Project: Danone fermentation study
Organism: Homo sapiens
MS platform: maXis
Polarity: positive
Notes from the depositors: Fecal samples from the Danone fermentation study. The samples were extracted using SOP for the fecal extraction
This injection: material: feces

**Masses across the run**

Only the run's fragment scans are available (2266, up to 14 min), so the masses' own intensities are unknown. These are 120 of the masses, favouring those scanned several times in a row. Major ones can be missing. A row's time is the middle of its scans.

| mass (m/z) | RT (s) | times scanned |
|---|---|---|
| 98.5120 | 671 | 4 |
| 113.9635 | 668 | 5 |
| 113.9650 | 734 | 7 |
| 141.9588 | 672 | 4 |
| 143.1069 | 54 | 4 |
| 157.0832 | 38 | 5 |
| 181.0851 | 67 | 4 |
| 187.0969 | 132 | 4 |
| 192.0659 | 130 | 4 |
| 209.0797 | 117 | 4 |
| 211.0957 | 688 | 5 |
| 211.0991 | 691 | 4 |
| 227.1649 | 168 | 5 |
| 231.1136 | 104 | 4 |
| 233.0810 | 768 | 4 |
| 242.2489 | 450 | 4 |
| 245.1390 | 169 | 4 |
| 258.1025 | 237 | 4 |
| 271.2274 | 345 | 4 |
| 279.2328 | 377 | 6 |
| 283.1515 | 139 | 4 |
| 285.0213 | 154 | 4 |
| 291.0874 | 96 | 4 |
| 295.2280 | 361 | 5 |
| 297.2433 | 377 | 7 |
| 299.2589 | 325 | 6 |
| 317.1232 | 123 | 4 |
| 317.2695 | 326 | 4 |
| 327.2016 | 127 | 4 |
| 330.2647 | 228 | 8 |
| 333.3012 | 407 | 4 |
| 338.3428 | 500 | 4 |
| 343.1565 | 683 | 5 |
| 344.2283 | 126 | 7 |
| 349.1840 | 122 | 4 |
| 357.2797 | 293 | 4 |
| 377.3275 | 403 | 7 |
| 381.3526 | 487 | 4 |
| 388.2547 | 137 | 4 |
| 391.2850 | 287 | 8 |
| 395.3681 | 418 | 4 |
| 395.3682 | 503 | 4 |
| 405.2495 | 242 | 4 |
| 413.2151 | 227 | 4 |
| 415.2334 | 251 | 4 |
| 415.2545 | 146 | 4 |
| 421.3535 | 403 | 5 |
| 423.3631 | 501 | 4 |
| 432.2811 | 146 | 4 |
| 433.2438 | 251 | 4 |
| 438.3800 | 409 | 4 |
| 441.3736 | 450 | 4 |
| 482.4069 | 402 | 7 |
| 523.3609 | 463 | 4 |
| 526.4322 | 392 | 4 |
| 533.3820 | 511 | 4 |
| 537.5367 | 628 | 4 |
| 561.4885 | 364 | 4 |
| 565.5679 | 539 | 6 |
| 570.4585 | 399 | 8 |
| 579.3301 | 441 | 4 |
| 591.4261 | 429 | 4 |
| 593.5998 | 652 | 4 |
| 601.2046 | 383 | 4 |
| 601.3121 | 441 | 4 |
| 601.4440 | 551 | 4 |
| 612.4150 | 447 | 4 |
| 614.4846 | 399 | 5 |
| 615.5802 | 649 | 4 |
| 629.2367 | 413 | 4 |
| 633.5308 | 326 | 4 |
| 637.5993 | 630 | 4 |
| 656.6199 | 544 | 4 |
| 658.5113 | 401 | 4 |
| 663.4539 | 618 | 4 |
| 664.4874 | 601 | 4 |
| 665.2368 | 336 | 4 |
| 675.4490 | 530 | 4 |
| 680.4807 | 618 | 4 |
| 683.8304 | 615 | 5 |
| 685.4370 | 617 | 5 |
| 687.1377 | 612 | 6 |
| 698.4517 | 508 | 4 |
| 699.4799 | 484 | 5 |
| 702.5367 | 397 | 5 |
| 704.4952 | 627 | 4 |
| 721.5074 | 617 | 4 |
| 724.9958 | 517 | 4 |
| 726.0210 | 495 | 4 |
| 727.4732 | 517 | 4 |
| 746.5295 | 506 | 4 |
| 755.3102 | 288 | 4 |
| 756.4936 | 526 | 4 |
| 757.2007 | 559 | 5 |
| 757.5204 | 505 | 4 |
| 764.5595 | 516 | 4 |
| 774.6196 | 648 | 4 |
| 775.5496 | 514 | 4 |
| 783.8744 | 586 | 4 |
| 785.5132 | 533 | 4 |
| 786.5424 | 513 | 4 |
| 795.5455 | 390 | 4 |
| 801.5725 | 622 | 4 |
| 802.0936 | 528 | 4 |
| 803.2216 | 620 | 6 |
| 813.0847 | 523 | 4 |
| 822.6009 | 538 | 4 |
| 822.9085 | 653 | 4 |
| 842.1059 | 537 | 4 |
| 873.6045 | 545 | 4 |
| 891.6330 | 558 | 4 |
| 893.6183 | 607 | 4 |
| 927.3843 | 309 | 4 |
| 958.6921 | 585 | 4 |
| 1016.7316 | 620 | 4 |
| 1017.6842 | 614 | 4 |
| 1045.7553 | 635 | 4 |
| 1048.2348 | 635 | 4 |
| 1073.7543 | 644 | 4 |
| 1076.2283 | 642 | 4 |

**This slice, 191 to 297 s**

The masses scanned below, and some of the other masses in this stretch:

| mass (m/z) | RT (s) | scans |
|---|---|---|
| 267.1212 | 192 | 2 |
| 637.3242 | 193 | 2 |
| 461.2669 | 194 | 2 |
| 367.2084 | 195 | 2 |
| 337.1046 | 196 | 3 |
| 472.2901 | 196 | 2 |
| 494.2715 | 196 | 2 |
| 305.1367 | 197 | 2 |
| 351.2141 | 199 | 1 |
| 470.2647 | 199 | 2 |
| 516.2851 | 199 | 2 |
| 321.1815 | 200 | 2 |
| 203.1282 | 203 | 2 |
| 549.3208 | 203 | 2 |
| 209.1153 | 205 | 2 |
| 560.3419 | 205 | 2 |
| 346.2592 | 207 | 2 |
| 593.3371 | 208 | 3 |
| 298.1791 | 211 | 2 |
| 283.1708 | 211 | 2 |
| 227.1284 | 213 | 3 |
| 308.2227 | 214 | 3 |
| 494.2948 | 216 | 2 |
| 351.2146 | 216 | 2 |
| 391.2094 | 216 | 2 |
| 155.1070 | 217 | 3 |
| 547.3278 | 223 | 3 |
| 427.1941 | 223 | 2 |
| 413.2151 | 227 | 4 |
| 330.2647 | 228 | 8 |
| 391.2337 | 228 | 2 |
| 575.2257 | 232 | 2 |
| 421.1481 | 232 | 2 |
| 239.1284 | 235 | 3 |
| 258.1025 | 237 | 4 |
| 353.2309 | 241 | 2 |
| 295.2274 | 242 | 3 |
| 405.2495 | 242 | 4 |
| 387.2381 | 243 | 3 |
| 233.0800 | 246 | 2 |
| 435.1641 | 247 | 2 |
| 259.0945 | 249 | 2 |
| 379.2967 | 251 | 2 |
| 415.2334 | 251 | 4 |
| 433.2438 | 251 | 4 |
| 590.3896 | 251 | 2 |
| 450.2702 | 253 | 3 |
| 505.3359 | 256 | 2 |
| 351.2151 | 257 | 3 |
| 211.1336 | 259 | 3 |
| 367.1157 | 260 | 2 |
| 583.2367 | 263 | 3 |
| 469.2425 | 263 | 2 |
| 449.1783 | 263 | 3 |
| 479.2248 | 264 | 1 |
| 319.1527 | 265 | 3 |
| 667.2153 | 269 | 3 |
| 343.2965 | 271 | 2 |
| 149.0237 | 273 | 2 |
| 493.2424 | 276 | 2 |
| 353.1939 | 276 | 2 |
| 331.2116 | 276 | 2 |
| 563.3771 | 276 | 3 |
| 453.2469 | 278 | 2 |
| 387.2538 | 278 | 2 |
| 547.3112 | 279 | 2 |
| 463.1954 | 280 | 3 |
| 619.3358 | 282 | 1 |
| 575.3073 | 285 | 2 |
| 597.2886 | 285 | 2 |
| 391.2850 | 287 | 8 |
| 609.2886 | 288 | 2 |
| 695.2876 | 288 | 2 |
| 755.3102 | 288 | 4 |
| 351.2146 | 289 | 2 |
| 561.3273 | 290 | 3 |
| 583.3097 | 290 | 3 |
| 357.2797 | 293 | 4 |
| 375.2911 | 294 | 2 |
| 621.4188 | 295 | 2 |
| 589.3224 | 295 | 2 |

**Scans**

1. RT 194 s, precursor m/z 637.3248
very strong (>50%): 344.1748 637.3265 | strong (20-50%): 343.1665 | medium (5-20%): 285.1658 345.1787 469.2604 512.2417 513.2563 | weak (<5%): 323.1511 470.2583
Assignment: Ion formula probably C34H45N4O8+. This ion alone may not settle the call. Estimated probability 0.61.
Peak assignments:
343.1665 C19H23N2O4+
344.1748 C22H22N3O+
470.2583 C33H32N3+
513.2563 C28H37N2O7+
637.3265 precursor

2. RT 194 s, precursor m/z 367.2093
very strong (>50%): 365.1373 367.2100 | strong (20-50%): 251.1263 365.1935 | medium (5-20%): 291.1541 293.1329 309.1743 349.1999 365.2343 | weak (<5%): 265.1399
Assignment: Ion formula probably C18H32NaO6+. A better scan would help confirm this.

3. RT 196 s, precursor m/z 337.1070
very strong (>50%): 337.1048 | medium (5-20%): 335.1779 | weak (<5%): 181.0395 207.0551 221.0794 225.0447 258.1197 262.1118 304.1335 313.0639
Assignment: Ion formula probably C18H18NaO5+. A better scan would help confirm this.

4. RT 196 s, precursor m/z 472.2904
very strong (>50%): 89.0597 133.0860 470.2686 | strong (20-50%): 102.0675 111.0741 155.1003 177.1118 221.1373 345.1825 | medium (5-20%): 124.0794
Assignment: Ion formula C24H42NO8+; adduct and structure open. A better scan would help confirm this. Estimated probability 0.91.
Peak assignments:
89.0597 C4H9O2+
133.0860 C6H13O3+
177.1118 C8H17O4+
221.1373 C10H21O5+

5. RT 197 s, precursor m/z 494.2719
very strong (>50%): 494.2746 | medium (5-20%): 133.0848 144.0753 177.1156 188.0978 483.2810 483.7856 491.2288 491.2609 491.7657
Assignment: Ion formula probably C24H41NNaO8+. This ion alone may not settle the call.

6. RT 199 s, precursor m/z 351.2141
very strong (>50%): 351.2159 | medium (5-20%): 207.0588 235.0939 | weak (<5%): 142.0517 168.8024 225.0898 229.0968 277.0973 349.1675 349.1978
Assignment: Ion formula probably C20H31O5+. A better scan would help confirm this.

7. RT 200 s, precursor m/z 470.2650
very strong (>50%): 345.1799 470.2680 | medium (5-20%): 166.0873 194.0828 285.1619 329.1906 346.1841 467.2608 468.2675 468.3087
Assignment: Ion formula probably C26H36N3O5+. Possibly formed in the source. Estimated probability 0.54.
Peak assignments:
166.0873 C9H12NO2+
194.0828 C10H12NO3+
285.1619 C17H21N2O2+
329.1906 C24H25O+
345.1799 C19H25N2O4+
470.2680 precursor

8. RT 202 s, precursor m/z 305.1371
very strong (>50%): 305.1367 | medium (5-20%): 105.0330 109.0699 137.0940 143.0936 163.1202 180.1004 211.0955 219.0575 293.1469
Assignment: Ion formula probably C15H22NaO5+. A better scan would help confirm this.

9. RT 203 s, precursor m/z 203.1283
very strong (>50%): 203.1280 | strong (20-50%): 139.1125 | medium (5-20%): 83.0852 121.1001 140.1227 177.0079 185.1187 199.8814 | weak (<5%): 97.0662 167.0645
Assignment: Likely formula C10H18O4 ([M+H]+, ion C10H19O4+). Estimated probability 0.76.
Peak assignments:
83.0852 C6H11+
97.0662 C6H9O+
121.1001 C9H13+
139.1125 C9H15O+ loss of CH2O2 + H2O
185.1187 C10H17O3+ loss of H2O
203.1280 precursor

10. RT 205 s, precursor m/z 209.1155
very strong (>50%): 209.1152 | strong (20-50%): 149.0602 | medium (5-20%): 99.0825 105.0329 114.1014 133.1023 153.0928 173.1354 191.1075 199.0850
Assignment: Ion formula probably C10H18NaO3+. A better scan would help confirm this.

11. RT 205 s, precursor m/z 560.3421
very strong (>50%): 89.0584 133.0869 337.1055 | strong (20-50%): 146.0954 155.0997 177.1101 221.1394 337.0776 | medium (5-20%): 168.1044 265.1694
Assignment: Ion formula probably C28H50NO10+. A better scan would help confirm this. Much of the strong signal is not assigned to this ion.

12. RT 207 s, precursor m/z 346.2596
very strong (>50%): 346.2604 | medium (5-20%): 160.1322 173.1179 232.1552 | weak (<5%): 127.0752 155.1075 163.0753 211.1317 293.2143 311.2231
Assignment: Ion formula probably C18H36NO5+. A better scan would help confirm this. Estimated probability 0.79.
Peak assignments:
127.0752 C7H11O2+
155.1075 C9H15O2+
160.1322 C8H18NO2+
163.0753 C10H11O2+
173.1179 C9H17O3+
232.1552 C11H22NO4+
311.2231 C18H31O4+ loss of H2O + NH3
346.2604 precursor

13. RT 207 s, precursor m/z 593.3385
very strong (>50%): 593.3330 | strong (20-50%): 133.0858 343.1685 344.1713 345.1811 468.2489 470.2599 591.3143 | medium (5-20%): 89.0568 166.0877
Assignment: Likely formula C33H44N4O6 ([M+H]+, ion C33H45N4O6+). Estimated probability 0.81. Class: Tetrapyrroles and derivatives. A better scan would help confirm this.
Peak assignments:
166.0877 C9H12NO2+
345.1811 C19H25N2O4+
468.2489 C26H34N3O5+
593.3330 precursor
Possible structures for C33H44N4O6 [M+H]+ (probability):
CCC1=C(C)C(=O)NC1CC1=NC(=Cc2[nH]c(CC3NC(=O)C(CC)C3C)c(C)c2CCC(=O)O)C(CCC(=O)O)=C1C (in silico): 0.10
CCC=C(C)C(Cc1[nH]c(C=C2N=C(CC3NC(=O)C(C)=C3CC)C(C)=C2CCC(=O)O)c(CCC(=O)O)c1C)NC=O: 0.03
none of these: 0.87

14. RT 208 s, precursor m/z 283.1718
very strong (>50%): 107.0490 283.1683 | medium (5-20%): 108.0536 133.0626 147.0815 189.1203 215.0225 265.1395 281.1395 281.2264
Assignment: Ion formula C19H23O2+; adduct and structure open. A better scan would help confirm this. Estimated probability 0.93.
Peak assignments:
107.0490 C7H7O+
147.0815 C10H11O+
283.1683 precursor

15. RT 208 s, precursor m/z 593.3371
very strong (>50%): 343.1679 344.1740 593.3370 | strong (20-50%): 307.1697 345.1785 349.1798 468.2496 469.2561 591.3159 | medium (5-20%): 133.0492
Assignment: Ion formula probably C33H45N4O6+. A better scan would help confirm this. Estimated probability 0.68.
Peak assignments:
133.0492 C5H9O4+
307.1697 C21H23O2+
349.1798 C23H25O3+
468.2496 C26H34N3O5+
469.2561 C28H37O6+
593.3370 precursor
Possible structures for C33H44N4O6 [M+H]+ (probability):
Urobilinogen, CCC1=C(C)C(Cc2[nH]c(Cc3[nH]c(CC4NC(=O)C(C)=C4CC)c(C)c3CCC(=O)O)c(CCC(=O)O)c2C)NC1=O: 0.29
none of these: 0.71

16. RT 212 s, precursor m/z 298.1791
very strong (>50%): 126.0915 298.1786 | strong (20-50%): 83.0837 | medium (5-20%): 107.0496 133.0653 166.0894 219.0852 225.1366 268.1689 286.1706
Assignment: Ion formula probably C17H25NNaO2+. A better scan would help confirm this. Estimated probability 0.72.
Peak assignments:
107.0496 C7H7O+
126.0915 C7H12NO+
133.0653 C9H9O+
268.1689 C16H23NNaO+ loss of CH2O
298.1786 precursor
Possible structures for C17H25NO2 [M+Na]+ (probability):
Menthyl anthranilate, CC1CCC(C(C)C)C(OC(=O)c2ccccc2N)C1: 0.13
none of these: 0.87

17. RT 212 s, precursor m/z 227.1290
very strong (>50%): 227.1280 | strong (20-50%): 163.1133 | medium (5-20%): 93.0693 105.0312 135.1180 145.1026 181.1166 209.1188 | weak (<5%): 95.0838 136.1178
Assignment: Ion formula C12H19O4+; adduct and structure open. A better scan would help confirm this.

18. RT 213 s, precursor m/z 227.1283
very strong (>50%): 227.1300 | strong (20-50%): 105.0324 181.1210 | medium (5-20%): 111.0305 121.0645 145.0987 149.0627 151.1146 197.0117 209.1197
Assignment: Ion formula C12H19O4+; adduct and structure open.

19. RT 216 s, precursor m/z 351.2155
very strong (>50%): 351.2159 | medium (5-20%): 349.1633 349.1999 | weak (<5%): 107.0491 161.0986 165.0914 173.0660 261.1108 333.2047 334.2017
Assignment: Ion formula probably C20H31O5+. A better scan would help confirm this.

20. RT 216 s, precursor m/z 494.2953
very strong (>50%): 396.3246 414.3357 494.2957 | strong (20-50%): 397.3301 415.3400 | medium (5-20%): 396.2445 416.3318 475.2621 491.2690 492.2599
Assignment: Likely formula C27H43NO5S ([M+H]+, ion C27H44NO5S+). Estimated probability 0.75.
Peak assignments:
396.3246 C27H42NO+ loss of H2O4S
414.3357 C27H44NO2+ loss of SO3
494.2957 precursor

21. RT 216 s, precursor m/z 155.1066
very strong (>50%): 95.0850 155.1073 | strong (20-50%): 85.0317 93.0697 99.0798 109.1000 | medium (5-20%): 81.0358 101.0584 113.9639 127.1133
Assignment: Ion formula probably C9H15O2+. A better scan would help confirm this.

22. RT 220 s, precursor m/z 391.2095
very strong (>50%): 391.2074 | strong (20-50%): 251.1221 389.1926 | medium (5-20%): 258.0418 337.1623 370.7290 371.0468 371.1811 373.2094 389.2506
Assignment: Ion formula probably C20H32NaO6+. A better scan would help confirm this.

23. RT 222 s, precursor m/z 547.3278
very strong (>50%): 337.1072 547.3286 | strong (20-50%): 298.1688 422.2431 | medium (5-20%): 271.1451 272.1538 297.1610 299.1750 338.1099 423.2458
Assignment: Ion formula probably C32H43N4O4+. A better scan would help confirm this. Estimated probability 0.68.
Peak assignments:
271.1451 C16H19N2O2+
297.1610 C18H21N2O2+
422.2431 C25H32N3O3+
547.3286 precursor

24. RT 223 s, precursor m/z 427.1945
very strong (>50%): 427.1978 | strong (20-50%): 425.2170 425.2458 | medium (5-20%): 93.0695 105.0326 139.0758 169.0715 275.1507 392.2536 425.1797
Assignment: Ion formula probably C19H32NaO9+. This ion alone may not settle the call.

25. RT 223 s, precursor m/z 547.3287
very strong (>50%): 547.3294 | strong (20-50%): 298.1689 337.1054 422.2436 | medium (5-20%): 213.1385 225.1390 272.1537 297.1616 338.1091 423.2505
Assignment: Ion formula probably C32H43N4O4+. A better scan would help confirm this. Estimated probability 0.72.
Peak assignments:
213.1385 C14H17N2+
225.1390 C15H17N2+
297.1616 C18H21N2O2+
422.2436 C25H32N3O3+
423.2505 C27H35O4+
547.3294 precursor

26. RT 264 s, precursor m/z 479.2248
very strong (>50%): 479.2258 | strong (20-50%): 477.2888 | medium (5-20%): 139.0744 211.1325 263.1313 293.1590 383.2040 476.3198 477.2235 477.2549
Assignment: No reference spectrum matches. No confident formula.

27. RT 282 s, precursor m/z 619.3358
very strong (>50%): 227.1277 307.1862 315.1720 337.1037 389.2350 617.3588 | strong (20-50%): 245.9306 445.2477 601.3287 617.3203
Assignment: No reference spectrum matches. Ranked ion formulas (unconfirmed): C31H47N4O9+ 0.12.

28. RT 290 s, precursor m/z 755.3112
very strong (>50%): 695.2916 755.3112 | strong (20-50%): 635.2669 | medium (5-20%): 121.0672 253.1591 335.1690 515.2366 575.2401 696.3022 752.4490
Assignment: Ion formula C34H52NaO17+; adduct and structure open. A better scan would help confirm this. Estimated probability 0.90.
Peak assignments:
253.1591 C18H21O+
515.2366 C21H39O14+
755.3112 precursor

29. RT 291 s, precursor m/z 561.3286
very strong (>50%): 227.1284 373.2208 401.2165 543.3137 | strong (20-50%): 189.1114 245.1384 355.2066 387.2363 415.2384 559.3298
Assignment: Ion formula probably C28H49O11+.
Peak assignments:
189.1114 C9H17O4+
227.1284 C12H19O4+
245.1384 C12H21O5+
373.2208 C19H33O7+
387.2363 C20H35O7+
401.2165 C20H33O8+
543.3137 C28H47O10+ loss of H2O

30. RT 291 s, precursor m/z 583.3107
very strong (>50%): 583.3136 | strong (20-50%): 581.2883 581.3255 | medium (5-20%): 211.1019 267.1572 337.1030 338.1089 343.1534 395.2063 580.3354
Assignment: Ion formula C28H48NaO11+; adduct and structure open. This ion alone may not settle the call.

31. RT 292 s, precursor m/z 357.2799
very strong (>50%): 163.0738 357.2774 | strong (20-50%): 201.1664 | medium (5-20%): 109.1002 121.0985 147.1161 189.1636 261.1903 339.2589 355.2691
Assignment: Ion formula probably C24H37O2+.

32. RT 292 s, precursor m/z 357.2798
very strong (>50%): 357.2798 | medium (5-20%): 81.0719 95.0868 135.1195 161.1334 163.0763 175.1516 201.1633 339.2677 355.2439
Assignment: Ion formula C24H37O2+; adduct and structure open.

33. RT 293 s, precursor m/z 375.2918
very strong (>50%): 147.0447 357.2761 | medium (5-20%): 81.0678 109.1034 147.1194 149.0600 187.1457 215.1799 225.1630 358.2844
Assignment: Ion formula probably C24H39O3+.

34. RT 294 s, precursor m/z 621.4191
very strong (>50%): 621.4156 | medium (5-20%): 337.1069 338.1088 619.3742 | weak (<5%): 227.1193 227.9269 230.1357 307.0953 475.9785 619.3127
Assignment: Ion formula C30H62NaO11+; adduct and structure open. This ion alone may not settle the call.

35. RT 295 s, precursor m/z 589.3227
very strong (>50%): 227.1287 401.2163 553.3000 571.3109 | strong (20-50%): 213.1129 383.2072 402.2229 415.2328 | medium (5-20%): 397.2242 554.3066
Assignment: Ion formula probably C29H49O12+.
Peak assignments:
213.1129 C11H17O4+
227.1287 C12H19O4+
383.2072 C20H31O7+
397.2242 C21H33O7+
401.2163 C20H33O8+
415.2328 C21H35O8+
553.3000 C29H45O10+ loss of 2 H2O
571.3109 C29H47O11+ loss of H2O

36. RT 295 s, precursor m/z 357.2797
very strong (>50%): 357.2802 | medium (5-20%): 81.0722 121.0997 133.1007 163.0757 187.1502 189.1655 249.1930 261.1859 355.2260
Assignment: Ion formula C24H37O2+; adduct and structure open.

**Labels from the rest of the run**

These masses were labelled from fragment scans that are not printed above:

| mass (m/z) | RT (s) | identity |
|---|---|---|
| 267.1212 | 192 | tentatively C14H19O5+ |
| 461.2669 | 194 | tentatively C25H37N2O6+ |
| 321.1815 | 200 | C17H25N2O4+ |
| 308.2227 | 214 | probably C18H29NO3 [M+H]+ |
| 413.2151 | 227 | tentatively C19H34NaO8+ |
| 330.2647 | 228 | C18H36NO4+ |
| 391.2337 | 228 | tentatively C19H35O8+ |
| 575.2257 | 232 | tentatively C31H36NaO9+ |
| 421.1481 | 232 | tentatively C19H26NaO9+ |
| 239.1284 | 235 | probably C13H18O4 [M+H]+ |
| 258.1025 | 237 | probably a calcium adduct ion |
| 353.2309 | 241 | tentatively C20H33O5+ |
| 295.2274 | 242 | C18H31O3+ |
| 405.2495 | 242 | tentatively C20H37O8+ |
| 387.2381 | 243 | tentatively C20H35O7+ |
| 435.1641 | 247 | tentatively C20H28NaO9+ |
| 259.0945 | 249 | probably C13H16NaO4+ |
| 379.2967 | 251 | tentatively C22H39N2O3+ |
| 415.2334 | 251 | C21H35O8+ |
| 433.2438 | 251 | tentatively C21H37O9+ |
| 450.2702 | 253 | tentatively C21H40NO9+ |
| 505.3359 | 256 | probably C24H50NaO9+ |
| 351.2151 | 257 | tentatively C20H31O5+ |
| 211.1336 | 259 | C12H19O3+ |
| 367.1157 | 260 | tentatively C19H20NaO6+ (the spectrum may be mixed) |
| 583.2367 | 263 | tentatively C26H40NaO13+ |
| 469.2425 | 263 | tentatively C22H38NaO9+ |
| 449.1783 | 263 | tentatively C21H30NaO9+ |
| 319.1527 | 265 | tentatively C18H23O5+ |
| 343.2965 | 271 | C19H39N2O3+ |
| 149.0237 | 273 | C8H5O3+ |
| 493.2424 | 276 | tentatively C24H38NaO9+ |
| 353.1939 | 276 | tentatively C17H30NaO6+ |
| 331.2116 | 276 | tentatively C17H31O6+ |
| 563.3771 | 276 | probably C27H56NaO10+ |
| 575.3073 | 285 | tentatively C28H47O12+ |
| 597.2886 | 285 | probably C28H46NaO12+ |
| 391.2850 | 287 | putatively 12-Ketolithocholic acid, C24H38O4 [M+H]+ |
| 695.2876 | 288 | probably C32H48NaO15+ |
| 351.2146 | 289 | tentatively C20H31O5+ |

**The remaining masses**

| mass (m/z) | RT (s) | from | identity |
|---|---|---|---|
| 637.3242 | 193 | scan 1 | tentatively C34H45N4O8+ |
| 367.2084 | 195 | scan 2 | tentatively C18H32NaO6+ |
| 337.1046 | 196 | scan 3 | tentatively C18H18NaO5+ |
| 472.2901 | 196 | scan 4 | probably C24H42NO8+, in a PEG-type series, so probably a contaminant |
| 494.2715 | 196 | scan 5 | tentatively C24H41NNaO8+ |
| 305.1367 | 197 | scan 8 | tentatively C15H22NaO5+ |
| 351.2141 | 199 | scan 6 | tentatively C20H31O5+ |
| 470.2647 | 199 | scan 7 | tentatively C26H36N3O5+ |
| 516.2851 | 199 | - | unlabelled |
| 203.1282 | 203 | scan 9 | probably C10H18O4 [M+H]+ |
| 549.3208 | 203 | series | probably an ethoxylated polymer, one of a series 44.026 Da apart in neutral mass |
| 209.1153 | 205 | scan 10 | tentatively C10H18NaO3+ |
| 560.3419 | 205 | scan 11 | tentatively C28H50NO10+ (the spectrum may be mixed), in a PEG-type series, so probably a contaminant |
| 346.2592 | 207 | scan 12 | tentatively C18H36NO5+ |
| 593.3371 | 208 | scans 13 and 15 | probably C33H44N4O6 [M+H]+ |
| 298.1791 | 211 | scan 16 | tentatively C17H25NNaO2+ |
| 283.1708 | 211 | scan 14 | probably C19H23O2+ |
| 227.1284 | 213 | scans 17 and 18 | probably C12H19O4+ |
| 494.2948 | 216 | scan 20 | probably C27H43NO5S [M+H]+ |
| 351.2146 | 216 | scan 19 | tentatively C20H31O5+ |
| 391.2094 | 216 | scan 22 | tentatively C20H32NaO6+ |
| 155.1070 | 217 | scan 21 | tentatively C9H15O2+ |
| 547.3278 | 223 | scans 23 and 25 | tentatively C32H43N4O4+ |
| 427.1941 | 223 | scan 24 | tentatively C19H32NaO9+ |
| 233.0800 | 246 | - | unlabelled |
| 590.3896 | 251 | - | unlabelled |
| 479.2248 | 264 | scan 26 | unlabelled |
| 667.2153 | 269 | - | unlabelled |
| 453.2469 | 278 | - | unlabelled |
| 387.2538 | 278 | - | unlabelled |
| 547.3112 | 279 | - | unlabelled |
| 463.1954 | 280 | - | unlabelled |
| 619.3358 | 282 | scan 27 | unlabelled |
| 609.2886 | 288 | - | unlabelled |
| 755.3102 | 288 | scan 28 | probably C34H52NaO17+ |
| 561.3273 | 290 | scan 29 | tentatively C28H49O11+ |
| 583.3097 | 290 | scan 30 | probably C28H48NaO11+ |
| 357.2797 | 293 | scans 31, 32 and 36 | tentatively C24H37O2+ |
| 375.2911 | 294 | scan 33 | tentatively C24H39O3+ |
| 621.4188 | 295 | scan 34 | probably C30H62NaO11+ |
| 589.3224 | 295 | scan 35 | tentatively C29H49O12+ |